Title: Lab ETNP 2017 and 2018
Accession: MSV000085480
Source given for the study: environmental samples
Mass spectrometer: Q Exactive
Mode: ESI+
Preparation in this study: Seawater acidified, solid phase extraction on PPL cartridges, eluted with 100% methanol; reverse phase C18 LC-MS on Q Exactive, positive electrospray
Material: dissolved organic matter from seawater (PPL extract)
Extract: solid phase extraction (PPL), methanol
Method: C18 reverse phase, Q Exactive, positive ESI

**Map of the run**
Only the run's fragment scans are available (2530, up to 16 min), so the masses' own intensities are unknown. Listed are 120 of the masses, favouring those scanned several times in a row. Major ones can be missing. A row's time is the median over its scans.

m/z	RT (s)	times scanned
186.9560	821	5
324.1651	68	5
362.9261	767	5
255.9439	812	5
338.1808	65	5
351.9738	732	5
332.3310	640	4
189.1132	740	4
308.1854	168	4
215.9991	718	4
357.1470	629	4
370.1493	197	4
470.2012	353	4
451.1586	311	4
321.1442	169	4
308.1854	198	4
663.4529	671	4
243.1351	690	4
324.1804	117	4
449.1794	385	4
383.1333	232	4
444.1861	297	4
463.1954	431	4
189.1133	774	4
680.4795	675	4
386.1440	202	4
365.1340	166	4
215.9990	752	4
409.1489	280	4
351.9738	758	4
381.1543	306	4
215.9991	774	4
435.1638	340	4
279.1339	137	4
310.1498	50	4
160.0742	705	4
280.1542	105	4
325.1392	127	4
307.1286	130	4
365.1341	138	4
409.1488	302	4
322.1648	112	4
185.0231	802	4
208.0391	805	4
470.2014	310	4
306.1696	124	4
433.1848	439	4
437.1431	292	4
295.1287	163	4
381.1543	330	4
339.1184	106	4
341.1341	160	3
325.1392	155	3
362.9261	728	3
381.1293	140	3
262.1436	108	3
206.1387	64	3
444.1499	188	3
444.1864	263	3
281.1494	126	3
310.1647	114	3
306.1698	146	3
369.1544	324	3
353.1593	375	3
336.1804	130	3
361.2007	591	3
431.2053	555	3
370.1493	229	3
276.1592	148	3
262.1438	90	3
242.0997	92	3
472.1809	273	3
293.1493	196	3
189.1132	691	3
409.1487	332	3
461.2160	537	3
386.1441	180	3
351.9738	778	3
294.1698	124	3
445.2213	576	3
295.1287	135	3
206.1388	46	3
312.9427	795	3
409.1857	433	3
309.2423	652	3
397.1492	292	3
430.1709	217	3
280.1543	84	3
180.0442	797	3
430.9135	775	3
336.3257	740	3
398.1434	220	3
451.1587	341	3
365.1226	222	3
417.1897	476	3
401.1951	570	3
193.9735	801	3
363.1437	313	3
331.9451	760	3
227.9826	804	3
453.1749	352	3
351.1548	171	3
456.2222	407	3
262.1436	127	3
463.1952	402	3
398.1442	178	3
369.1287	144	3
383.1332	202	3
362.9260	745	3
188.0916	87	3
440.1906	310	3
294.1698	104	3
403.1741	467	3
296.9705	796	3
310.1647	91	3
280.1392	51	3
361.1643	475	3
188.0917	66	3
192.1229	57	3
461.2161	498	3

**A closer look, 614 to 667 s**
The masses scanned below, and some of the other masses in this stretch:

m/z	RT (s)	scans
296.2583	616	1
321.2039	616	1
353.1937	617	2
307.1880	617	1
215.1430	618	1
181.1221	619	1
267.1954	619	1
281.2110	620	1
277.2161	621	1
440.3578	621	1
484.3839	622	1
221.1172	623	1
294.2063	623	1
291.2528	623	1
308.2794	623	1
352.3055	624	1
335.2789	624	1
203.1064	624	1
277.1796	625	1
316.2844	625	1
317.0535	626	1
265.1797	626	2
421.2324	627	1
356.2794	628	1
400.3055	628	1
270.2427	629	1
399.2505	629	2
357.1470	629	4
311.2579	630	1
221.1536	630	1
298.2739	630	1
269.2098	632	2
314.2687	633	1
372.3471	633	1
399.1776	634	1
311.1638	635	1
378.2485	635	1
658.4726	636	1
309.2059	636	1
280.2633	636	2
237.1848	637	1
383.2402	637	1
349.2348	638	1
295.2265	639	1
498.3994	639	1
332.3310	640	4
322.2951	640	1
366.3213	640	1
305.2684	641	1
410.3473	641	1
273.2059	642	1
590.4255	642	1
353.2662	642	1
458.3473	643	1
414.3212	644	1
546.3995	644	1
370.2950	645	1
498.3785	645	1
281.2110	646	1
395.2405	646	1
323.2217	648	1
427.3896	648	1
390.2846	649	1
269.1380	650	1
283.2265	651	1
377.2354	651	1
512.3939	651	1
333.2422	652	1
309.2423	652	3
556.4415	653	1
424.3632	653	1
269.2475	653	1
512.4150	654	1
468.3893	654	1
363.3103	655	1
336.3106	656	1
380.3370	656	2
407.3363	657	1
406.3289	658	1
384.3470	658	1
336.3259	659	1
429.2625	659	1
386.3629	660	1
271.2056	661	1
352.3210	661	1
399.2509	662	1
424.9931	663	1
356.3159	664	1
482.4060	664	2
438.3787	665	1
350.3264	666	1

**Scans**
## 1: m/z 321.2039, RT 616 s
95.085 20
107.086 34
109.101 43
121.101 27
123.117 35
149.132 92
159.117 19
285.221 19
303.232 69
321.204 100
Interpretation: Ion formula probably C17H30NaO4+. Another ion of the same compound would help confirm this.
Peaks: 321.204: C17H30NaO4+ (precursor); 159.117: C12H15+; 149.132: C11H17+; 123.117: C9H15+; 121.101: C9H13+; 109.101: C8H13+; 107.086: C8H11+; 95.085: C7H11+

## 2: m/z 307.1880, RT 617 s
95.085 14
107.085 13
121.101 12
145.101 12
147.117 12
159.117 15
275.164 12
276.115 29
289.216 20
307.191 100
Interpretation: Small ions: 121.101 C9H13+, 107.085 C8H11+, 95.085 C7H11+.

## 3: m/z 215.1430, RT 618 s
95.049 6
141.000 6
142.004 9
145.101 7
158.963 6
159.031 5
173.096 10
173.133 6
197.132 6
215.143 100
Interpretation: Ion formula C15H19O+; adduct and structure open.
Peaks: 215.143: C15H19O+ (precursor); 197.132: C15H17+ loss of H2O; 173.133: C13H17+ loss of C2H2O; 173.096: C12H13O+ loss of C3H6; 145.101: C11H13+ loss of C4H6O; 95.049: C6H7O+

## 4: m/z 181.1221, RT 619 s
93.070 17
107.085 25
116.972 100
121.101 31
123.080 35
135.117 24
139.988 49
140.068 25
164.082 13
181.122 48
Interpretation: C11H17O2+; most likely C11H16O2 as [M+H]+. No structure assigned.

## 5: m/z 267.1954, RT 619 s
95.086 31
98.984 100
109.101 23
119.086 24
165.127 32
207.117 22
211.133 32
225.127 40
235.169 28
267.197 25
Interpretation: Ion formula C16H27O3+; adduct and structure open.
Peaks: 267.197: C16H27O3+ (precursor); 235.169: C15H23O2+ loss of CH4O; 211.133: C12H19O3+ loss of C4H8; 165.127: C11H17O+; 119.086: C9H11+; 109.101: C8H13+; 95.086: C7H11+

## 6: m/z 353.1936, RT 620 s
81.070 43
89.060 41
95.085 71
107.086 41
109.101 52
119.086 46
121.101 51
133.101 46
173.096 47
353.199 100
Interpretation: C17H30NaO6+; most likely C17H30O6 as [M+Na]+. No structure assigned. Another ion of the same compound would help confirm this.
Peaks: 173.096: C12H13O+; 133.101: C10H13+; 121.101: C9H13+; 119.086: C9H11+; 109.101: C8H13+; 107.086: C8H11+; 95.085: C7H11+; 89.060: C4H9O2+; 81.070: C6H9+

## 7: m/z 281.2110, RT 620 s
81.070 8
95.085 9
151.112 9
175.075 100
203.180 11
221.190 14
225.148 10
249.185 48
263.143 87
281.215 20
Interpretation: Ion formula probably C17H29O3+.

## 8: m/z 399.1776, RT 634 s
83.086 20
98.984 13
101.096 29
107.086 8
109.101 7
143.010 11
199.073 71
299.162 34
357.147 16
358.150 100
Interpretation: Ion formula probably C21H28NaO6+. A better scan would help confirm this.
Peaks: 299.162: C17H24NaO3+; 199.073: C11H12NaO2+; 143.010: C7H4NaO2+; 109.101: C8H13+; 107.086: C8H11+; 101.096: C6H13O+; 83.086: C6H11+

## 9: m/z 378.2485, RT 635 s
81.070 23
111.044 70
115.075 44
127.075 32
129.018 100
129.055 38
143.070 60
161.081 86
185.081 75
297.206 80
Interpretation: [M+NH4]+ of C18H32O7; best candidate, uncertain: Tributyl citrate, CCCCOC(=O)CC(O)(CC(=O)OCCCC)C(=O)OCCCC. Class: Carboxylic acids and derivatives.
Ranked candidates for C18H32O7 [M+NH4]+: 0.57 Tributyl citrate, CCCCOC(=O)CC(O)(CC(=O)OCCCC)C(=O)OCCCC; 0.10 tris(2-methylpropyl) 2-hydroxypropane-1,2,3-tricarboxylate, CC(C)COC(=O)CC(O)(CC(=O)OCC(C)C)C(=O)OCC(C)C; 0.04 CCCCOC(=O)CC(O)(CC(=O)OCC(C)C)C(=O)OCC(C)C; 0.29 not listed
Peaks: 297.206: C17H29O4+; 185.081: C9H13O4+; 161.081: C7H13O4+; 143.070: C7H11O3+; 129.055: C6H9O3+; 129.018: C5H5O4+; 127.075: C7H11O2+; 115.075: C6H11O2+; 111.044: C6H7O2+; 81.070: C6H9+

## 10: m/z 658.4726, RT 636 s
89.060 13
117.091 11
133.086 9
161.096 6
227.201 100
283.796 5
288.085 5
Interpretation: [M+NH4]+ of C32H64O12; probably CCCCCCCCCCCC(=O)OCCOCCOCCOCCOCCOCCOCCOCCOCCOCCO or a near isomer. Class: Fatty Acyls.
Peaks: 227.201: C14H27O2+; 161.096: C11H13O+; 133.086: C6H13O3+; 117.091: C6H13O2+; 89.060: C4H9O2+

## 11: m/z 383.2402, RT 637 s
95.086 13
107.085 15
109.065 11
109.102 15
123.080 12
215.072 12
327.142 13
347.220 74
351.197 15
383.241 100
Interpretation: C19H36NaO6+; most likely C19H36O6 as [M+Na]+. No structure assigned. Another ion of the same compound would help confirm this.
Peaks: 383.241: C19H36NaO6+ (precursor); 123.080: C8H11O+; 109.102: C8H13+; 109.065: C7H9O+; 107.085: C8H11+; 95.086: C7H11+

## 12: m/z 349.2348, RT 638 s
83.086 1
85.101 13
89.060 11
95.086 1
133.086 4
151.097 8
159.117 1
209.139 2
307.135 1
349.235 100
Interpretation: Ion formula probably C19H34NaO4+.
Peaks: 349.235: C19H34NaO4+ (precursor); 159.117: C12H15+; 151.097: C6H15O4+; 95.086: C7H11+; 85.101: C6H13+; 83.086: C6H11+

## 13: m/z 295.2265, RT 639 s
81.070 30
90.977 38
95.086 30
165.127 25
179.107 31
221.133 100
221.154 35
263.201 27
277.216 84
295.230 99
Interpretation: Losses from the precursor: H2O to 277.216, CH4O to 263.201. Small ions: 165.127 C11H17O+, 95.086 C7H11+, 81.070 C6H9+.

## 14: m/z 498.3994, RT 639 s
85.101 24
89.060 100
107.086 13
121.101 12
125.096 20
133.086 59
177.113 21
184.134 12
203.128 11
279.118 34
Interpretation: C25H56NO8+; most likely C25H52O8 as [M+NH4]+. No structure assigned. Class: Organooxygen compounds.
Ranked candidates for C25H52O8 [M+NH4]+: 0.27 CCCCCCCCCCCOCCOCCOCCOCCOCCOCCOCCO; 0.73 not listed
Peaks: 203.128: C10H19O4+; 184.134: C10H18NO2+; 177.113: C8H17O4+; 133.086: C6H13O3+; 125.096: C8H13O+; 121.101: C9H13+; 107.086: C8H11+; 89.060: C4H9O2+; 85.101: C6H13+

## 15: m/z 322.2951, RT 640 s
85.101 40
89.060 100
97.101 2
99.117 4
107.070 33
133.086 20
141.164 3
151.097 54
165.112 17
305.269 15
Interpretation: Tentatively 2-[2-(2-undecoxyethoxy)ethoxy]ethanol, CCCCCCCCCCCOCCOCCOCCO or a related isomer (C17H36O4, [M+NH4]+). Class: Organooxygen compounds.
Peaks: 305.269: C17H37O4+ loss of NH3; 165.112: C7H17O4+; 151.097: C6H15O4+; 107.070: C4H11O3+; 99.117: C7H15+; 85.101: C6H13+

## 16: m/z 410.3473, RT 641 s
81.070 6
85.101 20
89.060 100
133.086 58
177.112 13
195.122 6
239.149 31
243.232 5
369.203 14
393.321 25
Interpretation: Tentatively 2-[2-[2-[2-(2-undecoxyethoxy)ethoxy]ethoxy]ethoxy]ethanol, CCCCCCCCCCCOCCOCCOCCOCCOCCO or a related isomer (C21H44O6, [M+NH4]+). Class: Organooxygen compounds.
Peaks: 393.321: C21H45O6+ loss of NH3; 239.149: C10H23O6+; 195.122: C8H19O5+; 85.101: C6H13+; 81.070: C6H9+

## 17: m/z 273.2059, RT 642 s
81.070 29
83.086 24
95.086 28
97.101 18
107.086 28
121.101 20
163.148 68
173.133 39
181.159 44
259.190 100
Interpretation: C15H29O4+; most likely C15H28O4 as [M+H]+. No structure assigned. Class: Fatty Acyls.
Ranked candidates for C15H28O4 [M+H]+: 0.15 Dimethyl brassylate, COC(=O)CCCCCCCCCCCC(=O)OC; 0.85 not listed
Peaks: 259.190: C14H27O4+ loss of CH2; 181.159: C12H21O+ loss of C3H8O3; 173.133: C13H17+; 163.148: C12H19+; 121.101: C9H13+; 107.086: C8H11+; 97.101: C7H13+; 95.086: C7H11+; 83.086: C6H11+; 81.070: C6H9+

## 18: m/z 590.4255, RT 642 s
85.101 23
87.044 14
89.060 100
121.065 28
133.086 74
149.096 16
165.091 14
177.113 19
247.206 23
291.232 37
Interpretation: Tentatively CCCCCCCCCc1ccc(OCCOCCOCCOCCOCCOCCOCCOCCO)cc1 or a related isomer (C31H56O9, [M+NH4]+). Class: Phenol ethers.
Ranked candidates for C31H56O9 [M+NH4]+: 0.30 CCCCCCCCCc1ccc(OCCOCCOCCOCCOCCOCCOCCOCCO)cc1; 0.20 CCCCCCC(C)(C)c1ccc(OCCOCCOCCOCCOCCOCCOCCOCCO)cc1; 0.50 not listed
Peaks: 291.232: C19H31O2+; 247.206: C17H27O+; 165.091: C10H13O2+; 149.096: C10H13O+; 121.065: C8H9O+; 87.044: C4H7O2+; 85.101: C6H13+

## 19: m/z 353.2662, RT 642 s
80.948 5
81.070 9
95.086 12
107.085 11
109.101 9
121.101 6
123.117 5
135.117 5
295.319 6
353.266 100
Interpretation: Ion formula probably C19H38NaO4+. A better scan would help confirm this.
Peaks: 353.266: C19H38NaO4+ (precursor); 135.117: C10H15+; 123.117: C9H15+; 121.101: C9H13+; 109.101: C8H13+; 107.085: C8H11+; 95.086: C7H11+; 81.070: C6H9+

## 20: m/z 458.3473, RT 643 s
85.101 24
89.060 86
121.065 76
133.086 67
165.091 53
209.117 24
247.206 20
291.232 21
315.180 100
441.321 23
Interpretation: C25H48NO6+; most likely C25H44O6 as [M+NH4]+. No structure assigned.
Ranked candidates for C25H44O6 [M+NH4]+: 0.28 CCCCCCC(C)(C)c1ccc(OCCOCCOCCOCCOCCO)cc1; 0.14 CCCCCCCCCc1ccc(OCCOCCOCCOCCOCCO)cc1; 0.58 not listed
Peaks: 441.321: C25H45O6+ loss of NH3; 315.180: C16H27O6+; 247.206: C17H27O+; 209.117: C12H17O3+; 165.091: C10H13O2+; 121.065: C8H9O+; 85.101: C6H13+

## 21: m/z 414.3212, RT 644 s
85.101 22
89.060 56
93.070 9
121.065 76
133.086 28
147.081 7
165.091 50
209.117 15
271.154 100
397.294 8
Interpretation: C23H44NO5+; most likely C23H40O5 as [M+NH4]+. No structure assigned.
Peaks: 397.294: C23H41O5+ loss of NH3; 271.154: C14H23O5+; 209.117: C12H17O3+; 165.091: C10H13O2+; 147.081: C10H11O+; 121.065: C8H9O+; 93.070: C7H9+; 85.101: C6H13+

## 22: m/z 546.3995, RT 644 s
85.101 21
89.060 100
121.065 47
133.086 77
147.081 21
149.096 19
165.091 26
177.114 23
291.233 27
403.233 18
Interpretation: Tentatively CCCCCCCCCc1ccc(OCCOCCOCCOCCOCCOCCOCCO)cc1 or a related isomer (C29H52O8, [M+NH4]+). Class: Benzene and substituted derivatives.
Ranked candidates for C29H52O8 [M+NH4]+: 0.21 CCCCCCCCCc1ccc(OCCOCCOCCOCCOCCOCCOCCO)cc1; 0.18 CCCCCCC(C)(C)c1ccc(OCCOCCOCCOCCOCCOCCOCCO)cc1; 0.61 not listed
Peaks: 403.233: C20H35O8+; 291.233: C19H31O2+; 165.091: C10H13O2+; 149.096: C10H13O+; 147.081: C10H11O+; 121.065: C8H9O+; 85.101: C6H13+

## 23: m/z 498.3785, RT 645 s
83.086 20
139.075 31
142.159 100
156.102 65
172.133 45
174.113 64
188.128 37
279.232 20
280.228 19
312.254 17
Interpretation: Ion formula C28H52NO6+; adduct and structure open.
Peaks: 312.254: C18H34NO3+; 280.228: C17H30NO2+; 279.232: C18H31O2+; 188.128: C9H18NO3+; 174.113: C8H16NO3+; 172.133: C9H18NO2+; 156.102: C8H14NO2+; 142.159: C9H20N+; 139.075: C8H11O2+; 83.086: C6H11+

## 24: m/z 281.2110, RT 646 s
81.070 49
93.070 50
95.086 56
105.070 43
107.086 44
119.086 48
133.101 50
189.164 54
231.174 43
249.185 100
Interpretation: A weak lead: FA 16:3;O methyl ester, C17H28O3, [M+H]+.
Peaks: 249.185: C16H25O2+ loss of CH4O; 231.174: C16H23O+; 189.164: C14H21+ loss of C3H8O3; 133.101: C10H13+; 119.086: C9H11+; 107.086: C8H11+; 105.070: C8H9+; 95.086: C7H11+; 93.070: C7H9+; 81.070: C6H9+

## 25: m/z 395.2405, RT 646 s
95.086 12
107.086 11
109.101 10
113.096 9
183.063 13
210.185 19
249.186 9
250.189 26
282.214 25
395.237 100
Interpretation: Small ions: 113.096 C7H13O+, 109.101 C8H13+, 107.086 C8H11+, 95.086 C7H11+.

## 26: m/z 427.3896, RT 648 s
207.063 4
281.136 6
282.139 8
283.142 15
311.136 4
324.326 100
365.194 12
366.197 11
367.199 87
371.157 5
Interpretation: Ion formula C25H51N2O3+; adduct and structure open.

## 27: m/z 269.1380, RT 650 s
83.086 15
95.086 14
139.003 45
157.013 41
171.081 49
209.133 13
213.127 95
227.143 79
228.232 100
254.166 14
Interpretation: Ion formula C14H21O5+; adduct and structure open. A better scan would help confirm this.

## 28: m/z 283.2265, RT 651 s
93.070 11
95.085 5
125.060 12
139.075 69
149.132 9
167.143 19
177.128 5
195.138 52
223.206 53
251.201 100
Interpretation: C17H31O3+; most likely C17H30O3 as [M+H]+. No structure assigned.
Peaks: 251.201: C16H27O2+ loss of CH4O; 223.206: C15H27O+ loss of C2H4O2; 195.138: C12H19O2+ loss of C5H12O; 167.143: C11H19O+; 149.132: C11H17+; 139.075: C8H11O2+; 125.060: C7H9O2+; 95.085: C7H11+; 93.070: C7H9+

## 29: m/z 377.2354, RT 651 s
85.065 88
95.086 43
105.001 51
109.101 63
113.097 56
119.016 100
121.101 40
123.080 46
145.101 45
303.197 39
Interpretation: C19H37O5S+; most likely C19H36O5S as [M+H]+. No structure assigned. A better scan would help confirm this.
Peaks: 145.101: C11H13+; 123.080: C8H11O+; 121.101: C9H13+; 119.016: C4H7O2S+; 113.097: C7H13O+; 109.101: C8H13+; 105.001: C3H5O2S+; 95.086: C7H11+; 85.065: C5H9O+

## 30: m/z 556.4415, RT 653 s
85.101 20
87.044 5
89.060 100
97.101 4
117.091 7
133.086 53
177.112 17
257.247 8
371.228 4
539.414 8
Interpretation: Tentatively Octaethylene glycol monododecyl ether, CCCCCCCCCCCCOCCOCCOCCOCCOCCOCCOCCOCCO or a related isomer (C28H58O9, [M+NH4]+). Class: Organooxygen compounds.
Peaks: 539.414: C28H59O9+ loss of NH3; 371.228: C16H35O9+; 257.247: C16H33O2+; 177.112: C8H17O4+; 133.086: C6H13O3+; 117.091: C6H13O2+; 97.101: C7H13+; 89.060: C4H9O2+; 87.044: C4H7O2+; 85.101: C6H13+

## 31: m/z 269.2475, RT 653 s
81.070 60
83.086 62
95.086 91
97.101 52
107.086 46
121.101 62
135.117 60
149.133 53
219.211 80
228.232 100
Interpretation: Ion formula C17H33O2+; adduct and structure open.
Peaks: 219.211: C16H27+; 135.117: C10H15+; 121.101: C9H13+; 107.086: C8H11+; 97.101: C7H13+; 95.086: C7H11+; 83.086: C6H11+; 81.070: C6H9+

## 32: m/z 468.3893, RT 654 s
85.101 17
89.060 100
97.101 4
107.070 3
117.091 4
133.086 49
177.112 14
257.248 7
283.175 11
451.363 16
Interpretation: C24H54NO7+; most likely C24H50O7 as [M+NH4]+. No structure assigned. Class: Organooxygen compounds.
Ranked candidates for C24H50O7 [M+NH4]+: 0.38 Hexaethylene glycol monododecyl ether, CCCCCCCCCCCCOCCOCCOCCOCCOCCOCCO; 0.05 CCCCCCCCCCC(C)OCCOCCOCCOCCOCCOCCO (in silico); 0.57 not listed
Peaks: 451.363: C24H51O7+ loss of NH3; 283.175: C12H27O7+; 257.248: C16H33O2+; 97.101: C7H13+; 85.101: C6H13+

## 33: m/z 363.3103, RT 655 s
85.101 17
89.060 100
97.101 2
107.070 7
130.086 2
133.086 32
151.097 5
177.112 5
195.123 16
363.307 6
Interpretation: Tentatively 3,6,9,12-Tetraoxatetracosan-1-ol, CCCCCCCCCCCCOCCOCCOCCOCCO or a related isomer (C20H42O5, [M+H]+). Class: Organooxygen compounds.
Ranked candidates for C20H42O5 [M+H]+: 0.30 3,6,9,12-Tetraoxatetracosan-1-ol, CCCCCCCCCCCCOCCOCCOCCOCCO; 0.03 2-[2-[2-[2-(3-methylundecoxy)ethoxy]ethoxy]ethoxy]ethanol, CCCCCCCCC(C)CCOCCOCCOCCOCCO; 0.67 not listed
Peaks: 363.307: C20H43O5+ (precursor); 195.123: C8H19O5+; 151.097: C6H15O4+; 107.070: C4H11O3+; 85.101: C6H13+

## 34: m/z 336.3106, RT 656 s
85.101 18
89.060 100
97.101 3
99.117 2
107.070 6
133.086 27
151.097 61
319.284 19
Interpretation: [M+NH4]+ of C18H38O4; probably Triethylene Glycol Monododecyl Ether, CCCCCCCCCCCCOCCOCCOCCO or a near isomer. Class: Organooxygen compounds.
Peaks: 319.284: C18H39O4+ loss of NH3; 151.097: C6H15O4+; 107.070: C4H11O3+; 85.101: C6H13+

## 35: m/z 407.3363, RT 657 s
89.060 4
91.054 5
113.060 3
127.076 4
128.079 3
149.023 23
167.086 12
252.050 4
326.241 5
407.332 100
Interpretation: Small ions: 127.076 C7H11O2+, 113.060 C6H9O2+, 91.054 C7H7+, 89.060 C4H9O2+. Commonly read as 91.054 (benzyl or tropylium), 89.060 (polyethylene glycol unit), though other structures fit.

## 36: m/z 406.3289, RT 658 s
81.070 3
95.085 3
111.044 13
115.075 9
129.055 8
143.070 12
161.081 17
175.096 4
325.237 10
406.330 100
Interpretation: C23H45NNaO3+; most likely C23H45NO3 as [M+Na]+. No structure assigned. Another ion of the same compound would help confirm this.
Peaks: 406.330: C23H45NNaO3+ (precursor); 143.070: C7H11O3+; 129.055: C6H9O3+; 115.075: C6H11O2+; 111.044: C6H7O2+; 95.085: C7H11+; 81.070: C6H9+

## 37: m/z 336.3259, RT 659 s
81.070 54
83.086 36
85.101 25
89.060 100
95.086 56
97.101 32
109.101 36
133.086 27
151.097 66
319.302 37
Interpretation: Ion formula probably C22H42NO+.
Peaks: 109.101: C8H13+; 97.101: C7H13+; 95.086: C7H11+; 85.101: C6H13+; 83.086: C6H11+; 81.070: C6H9+

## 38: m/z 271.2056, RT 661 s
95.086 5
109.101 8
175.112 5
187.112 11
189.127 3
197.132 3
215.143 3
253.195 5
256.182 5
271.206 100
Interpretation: Ion formula C19H27O+; adduct and structure open.
Peaks: 271.206: C19H27O+ (precursor); 256.182: C18H24O+•; 253.195: C19H25+ loss of H2O; 215.143: C15H19O+ loss of C4H8; 197.132: C15H17+ loss of C4H10O; 189.127: C13H17O+ loss of C6H10; 187.112: C13H15O+ loss of C6H12; 175.112: C12H15O+ loss of C7H12; 109.101: C8H13+; 95.086: C7H11+

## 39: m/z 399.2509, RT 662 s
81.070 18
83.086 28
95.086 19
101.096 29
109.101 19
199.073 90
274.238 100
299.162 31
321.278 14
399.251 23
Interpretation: Ion formula C18H40O7P+; adduct and structure open.
Peaks: 399.251: C18H40O7P+ (precursor); 299.162: C12H28O6P+; 199.073: C6H16O5P+; 109.101: C8H13+; 101.096: C6H13O+; 95.086: C7H11+; 83.086: C6H11+; 81.070: C6H9+

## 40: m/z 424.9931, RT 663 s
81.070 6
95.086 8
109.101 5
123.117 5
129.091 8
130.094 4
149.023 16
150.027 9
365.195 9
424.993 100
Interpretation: Small ions: 129.091 C7H13O2+, 123.117 C9H15+, 109.101 C8H13+, 95.086 C7H11+, 81.070 C6H9+.

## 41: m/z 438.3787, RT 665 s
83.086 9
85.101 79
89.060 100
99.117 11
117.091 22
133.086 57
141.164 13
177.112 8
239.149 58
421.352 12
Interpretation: Tentatively 2-[2-[2-[2-(2-tridecoxyethoxy)ethoxy]ethoxy]ethoxy]ethanol, CCCCCCCCCCCCCOCCOCCOCCOCCOCCO or a related isomer (C23H48O6, [M+NH4]+).
Ranked candidates for C23H48O6 [M+NH4]+: 0.29 2-[2-[2-[2-(2-tridecoxyethoxy)ethoxy]ethoxy]ethoxy]ethanol, CCCCCCCCCCCCCOCCOCCOCCOCCOCCO; 0.71 not listed
Peaks: 421.352: C23H49O6+ loss of NH3; 239.149: C10H23O6+; 141.164: C10H21+; 117.091: C6H13O2+; 99.117: C7H15+; 85.101: C6H13+; 83.086: C6H11+

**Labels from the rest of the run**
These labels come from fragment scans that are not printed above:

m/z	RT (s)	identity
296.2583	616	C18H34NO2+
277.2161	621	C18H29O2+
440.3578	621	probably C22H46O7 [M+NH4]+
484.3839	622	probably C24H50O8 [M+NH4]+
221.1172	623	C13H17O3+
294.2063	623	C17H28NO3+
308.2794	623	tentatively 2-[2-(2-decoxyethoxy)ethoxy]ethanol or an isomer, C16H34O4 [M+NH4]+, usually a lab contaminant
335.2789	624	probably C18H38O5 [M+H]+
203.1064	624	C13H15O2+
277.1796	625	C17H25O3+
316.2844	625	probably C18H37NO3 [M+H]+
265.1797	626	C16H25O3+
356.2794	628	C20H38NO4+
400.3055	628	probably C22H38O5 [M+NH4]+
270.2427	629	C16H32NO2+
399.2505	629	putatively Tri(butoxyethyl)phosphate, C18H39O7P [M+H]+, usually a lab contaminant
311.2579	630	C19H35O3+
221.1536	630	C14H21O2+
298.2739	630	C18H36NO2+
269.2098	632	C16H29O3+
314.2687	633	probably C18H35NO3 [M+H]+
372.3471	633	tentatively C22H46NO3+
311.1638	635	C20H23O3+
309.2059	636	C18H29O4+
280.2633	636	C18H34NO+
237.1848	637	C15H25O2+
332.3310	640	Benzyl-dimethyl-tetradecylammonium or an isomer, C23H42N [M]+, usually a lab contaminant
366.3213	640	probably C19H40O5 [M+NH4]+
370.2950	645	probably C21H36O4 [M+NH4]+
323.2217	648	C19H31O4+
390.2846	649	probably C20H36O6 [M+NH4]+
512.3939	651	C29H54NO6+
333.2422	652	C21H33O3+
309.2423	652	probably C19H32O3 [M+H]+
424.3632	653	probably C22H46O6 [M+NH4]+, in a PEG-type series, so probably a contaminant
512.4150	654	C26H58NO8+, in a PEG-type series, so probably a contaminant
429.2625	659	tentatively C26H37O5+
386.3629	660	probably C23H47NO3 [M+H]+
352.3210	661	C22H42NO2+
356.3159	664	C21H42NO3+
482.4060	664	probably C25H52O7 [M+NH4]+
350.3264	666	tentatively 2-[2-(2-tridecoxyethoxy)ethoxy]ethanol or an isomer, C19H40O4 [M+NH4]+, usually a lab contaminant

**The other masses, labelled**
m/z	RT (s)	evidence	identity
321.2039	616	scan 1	tentatively C17H30NaO4+
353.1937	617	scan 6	probably C17H30O6 [M+Na]+
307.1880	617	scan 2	unassigned
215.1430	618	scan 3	C15H19O+
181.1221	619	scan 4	probably C11H16O2 [M+H]+
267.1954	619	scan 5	C16H27O3+
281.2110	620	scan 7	tentatively C17H29O3+
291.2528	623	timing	probably [M+H]+ of the molecule that gives 308.2794 (tentatively 2-[2-(2-decoxyethoxy)ethoxy]ethanol or an isomer), usually a lab contaminant
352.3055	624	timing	probably [M+NH4]+ of the molecule that gives 335.2789 (C18H38O5)
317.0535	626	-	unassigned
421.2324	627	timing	probably [M+Na]+ of the molecule that gives 399.2505 (putatively Tri(butoxyethyl)phosphate), usually a lab contaminant
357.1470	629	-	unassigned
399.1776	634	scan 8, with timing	tentatively C21H28NaO6+, though it may just be [M+K]+ of the molecule that gives 378.2485 (tentatively Tributyl citrate), usually a lab contaminant
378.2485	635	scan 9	tentatively Tributyl citrate, C18H32O7 [M+NH4]+, usually a lab contaminant
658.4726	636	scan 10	likely CCCCCCCCCCCC(=O)OCCOCCOCCOCCOCCOCCOCCOCCOCCOCCO or an isomer, C32H64O12 [M+NH4]+, usually a lab contaminant
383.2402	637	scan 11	probably C19H36O6 [M+Na]+
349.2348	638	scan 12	tentatively C19H34NaO4+
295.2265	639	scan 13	unassigned
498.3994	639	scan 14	probably C25H52O8 [M+NH4]+
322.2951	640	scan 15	tentatively 2-[2-(2-undecoxyethoxy)ethoxy]ethanol or an isomer, C17H36O4 [M+NH4]+, usually a lab contaminant
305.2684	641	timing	probably [M+H]+ of the molecule that gives 322.2951 (tentatively 2-[2-(2-undecoxyethoxy)ethoxy]ethanol or an isomer), usually a lab contaminant
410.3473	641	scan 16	tentatively 2-[2-[2-[2-(2-undecoxyethoxy)ethoxy]ethoxy]ethoxy]ethanol or an isomer, C21H44O6 [M+NH4]+, usually a lab contaminant
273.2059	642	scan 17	probably C15H28O4 [M+H]+
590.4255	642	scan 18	tentatively CCCCCCCCCc1ccc(OCCOCCOCCOCCOCCOCCOCCOCCO)cc1 or an isomer, C31H56O9 [M+NH4]+, usually a lab contaminant
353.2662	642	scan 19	tentatively C19H38NaO4+
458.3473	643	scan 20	probably C25H44O6 [M+NH4]+
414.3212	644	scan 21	probably C23H40O5 [M+NH4]+
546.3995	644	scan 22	tentatively CCCCCCCCCc1ccc(OCCOCCOCCOCCOCCOCCOCCO)cc1 or an isomer, C29H52O8 [M+NH4]+, usually a lab contaminant
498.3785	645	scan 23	C28H52NO6+
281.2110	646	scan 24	tentatively FA 16:3;O methyl ester, C17H28O3 [M+H]+
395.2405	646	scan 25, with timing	probably [M+Na]+ of the molecule that gives 390.2846 (C20H36O6)
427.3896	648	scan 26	probably C25H51N2O3+
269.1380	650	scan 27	probably C14H21O5+
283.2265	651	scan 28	probably C17H30O3 [M+H]+
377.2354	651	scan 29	probably C19H36O5S [M+H]+
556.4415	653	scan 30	tentatively Octaethylene glycol monododecyl ether or an isomer, C28H58O9 [M+NH4]+, usually a lab contaminant
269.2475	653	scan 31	C17H33O2+
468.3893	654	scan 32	probably C24H50O7 [M+NH4]+, in a PEG-type series, so probably a contaminant
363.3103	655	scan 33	tentatively 3,6,9,12-Tetraoxatetracosan-1-ol or an isomer, C20H42O5 [M+H]+, usually a lab contaminant
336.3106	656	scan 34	likely Triethylene Glycol Monododecyl Ether or an isomer, C18H38O4 [M+NH4]+, usually a lab contaminant
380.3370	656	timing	probably [M+NH4]+ of the molecule that gives 363.3103 (tentatively 3,6,9,12-Tetraoxatetracosan-1-ol or an isomer), usually a lab contaminant
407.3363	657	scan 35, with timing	probably [M+H]+ of the molecule that gives 424.3632 (C22H46O6), in a PEG-type series, so probably a contaminant
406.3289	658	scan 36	probably C23H45NO3 [M+Na]+
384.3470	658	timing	probably [M+H]+ of the molecule that gives 406.3289 (C23H45NO3)
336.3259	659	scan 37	tentatively C22H42NO+
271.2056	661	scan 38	C19H27O+
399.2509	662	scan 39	C18H40O7P+
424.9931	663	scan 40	unassigned
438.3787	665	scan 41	tentatively 2-[2-[2-[2-(2-tridecoxyethoxy)ethoxy]ethoxy]ethoxy]ethanol or an isomer, C23H48O6 [M+NH4]+, usually a lab contaminant

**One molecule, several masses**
- At 623 s, 2 masses probably come from one molecule, tentatively 2-[2-(2-decoxyethoxy)ethoxy]ethanol or an isomer (C16H34O4), usually a lab contaminant: 308.2794 [M+NH4]+ and 291.2528 [M+H]+.
- At 624 s, 2 masses probably come from one molecule, C18H38O5: 335.2789 [M+H]+ and 352.3055 [M+NH4]+.
- At 629 s, 2 masses probably come from one molecule, putatively Tri(butoxyethyl)phosphate (C18H39O7P), usually a lab contaminant: 399.2505 [M+H]+ and 421.2324 [M+Na]+.
- At 640 s, 2 masses probably come from one molecule, tentatively 2-[2-(2-undecoxyethoxy)ethoxy]ethanol or an isomer (C17H36O4), usually a lab contaminant: 322.2951 [M+NH4]+ and 305.2684 [M+H]+.
- At 649 s, 2 masses probably come from one molecule, C20H36O6: 390.2846 [M+NH4]+ and 395.2405 [M+Na]+.
- At 653 s, 2 masses probably come from one molecule, C22H46O6, in a PEG-type series, so probably a contaminant: 424.3632 [M+NH4]+ and 407.3363 [M+H]+.
- At 655 s, 2 masses probably come from one molecule, tentatively 3,6,9,12-Tetraoxatetracosan-1-ol or an isomer (C20H42O5), usually a lab contaminant: 363.3103 [M+H]+ and 380.3370 [M+NH4]+.
- At 658 s, 2 masses probably come from one molecule, C23H45NO3: 406.3289 [M+Na]+ and 384.3470 [M+H]+.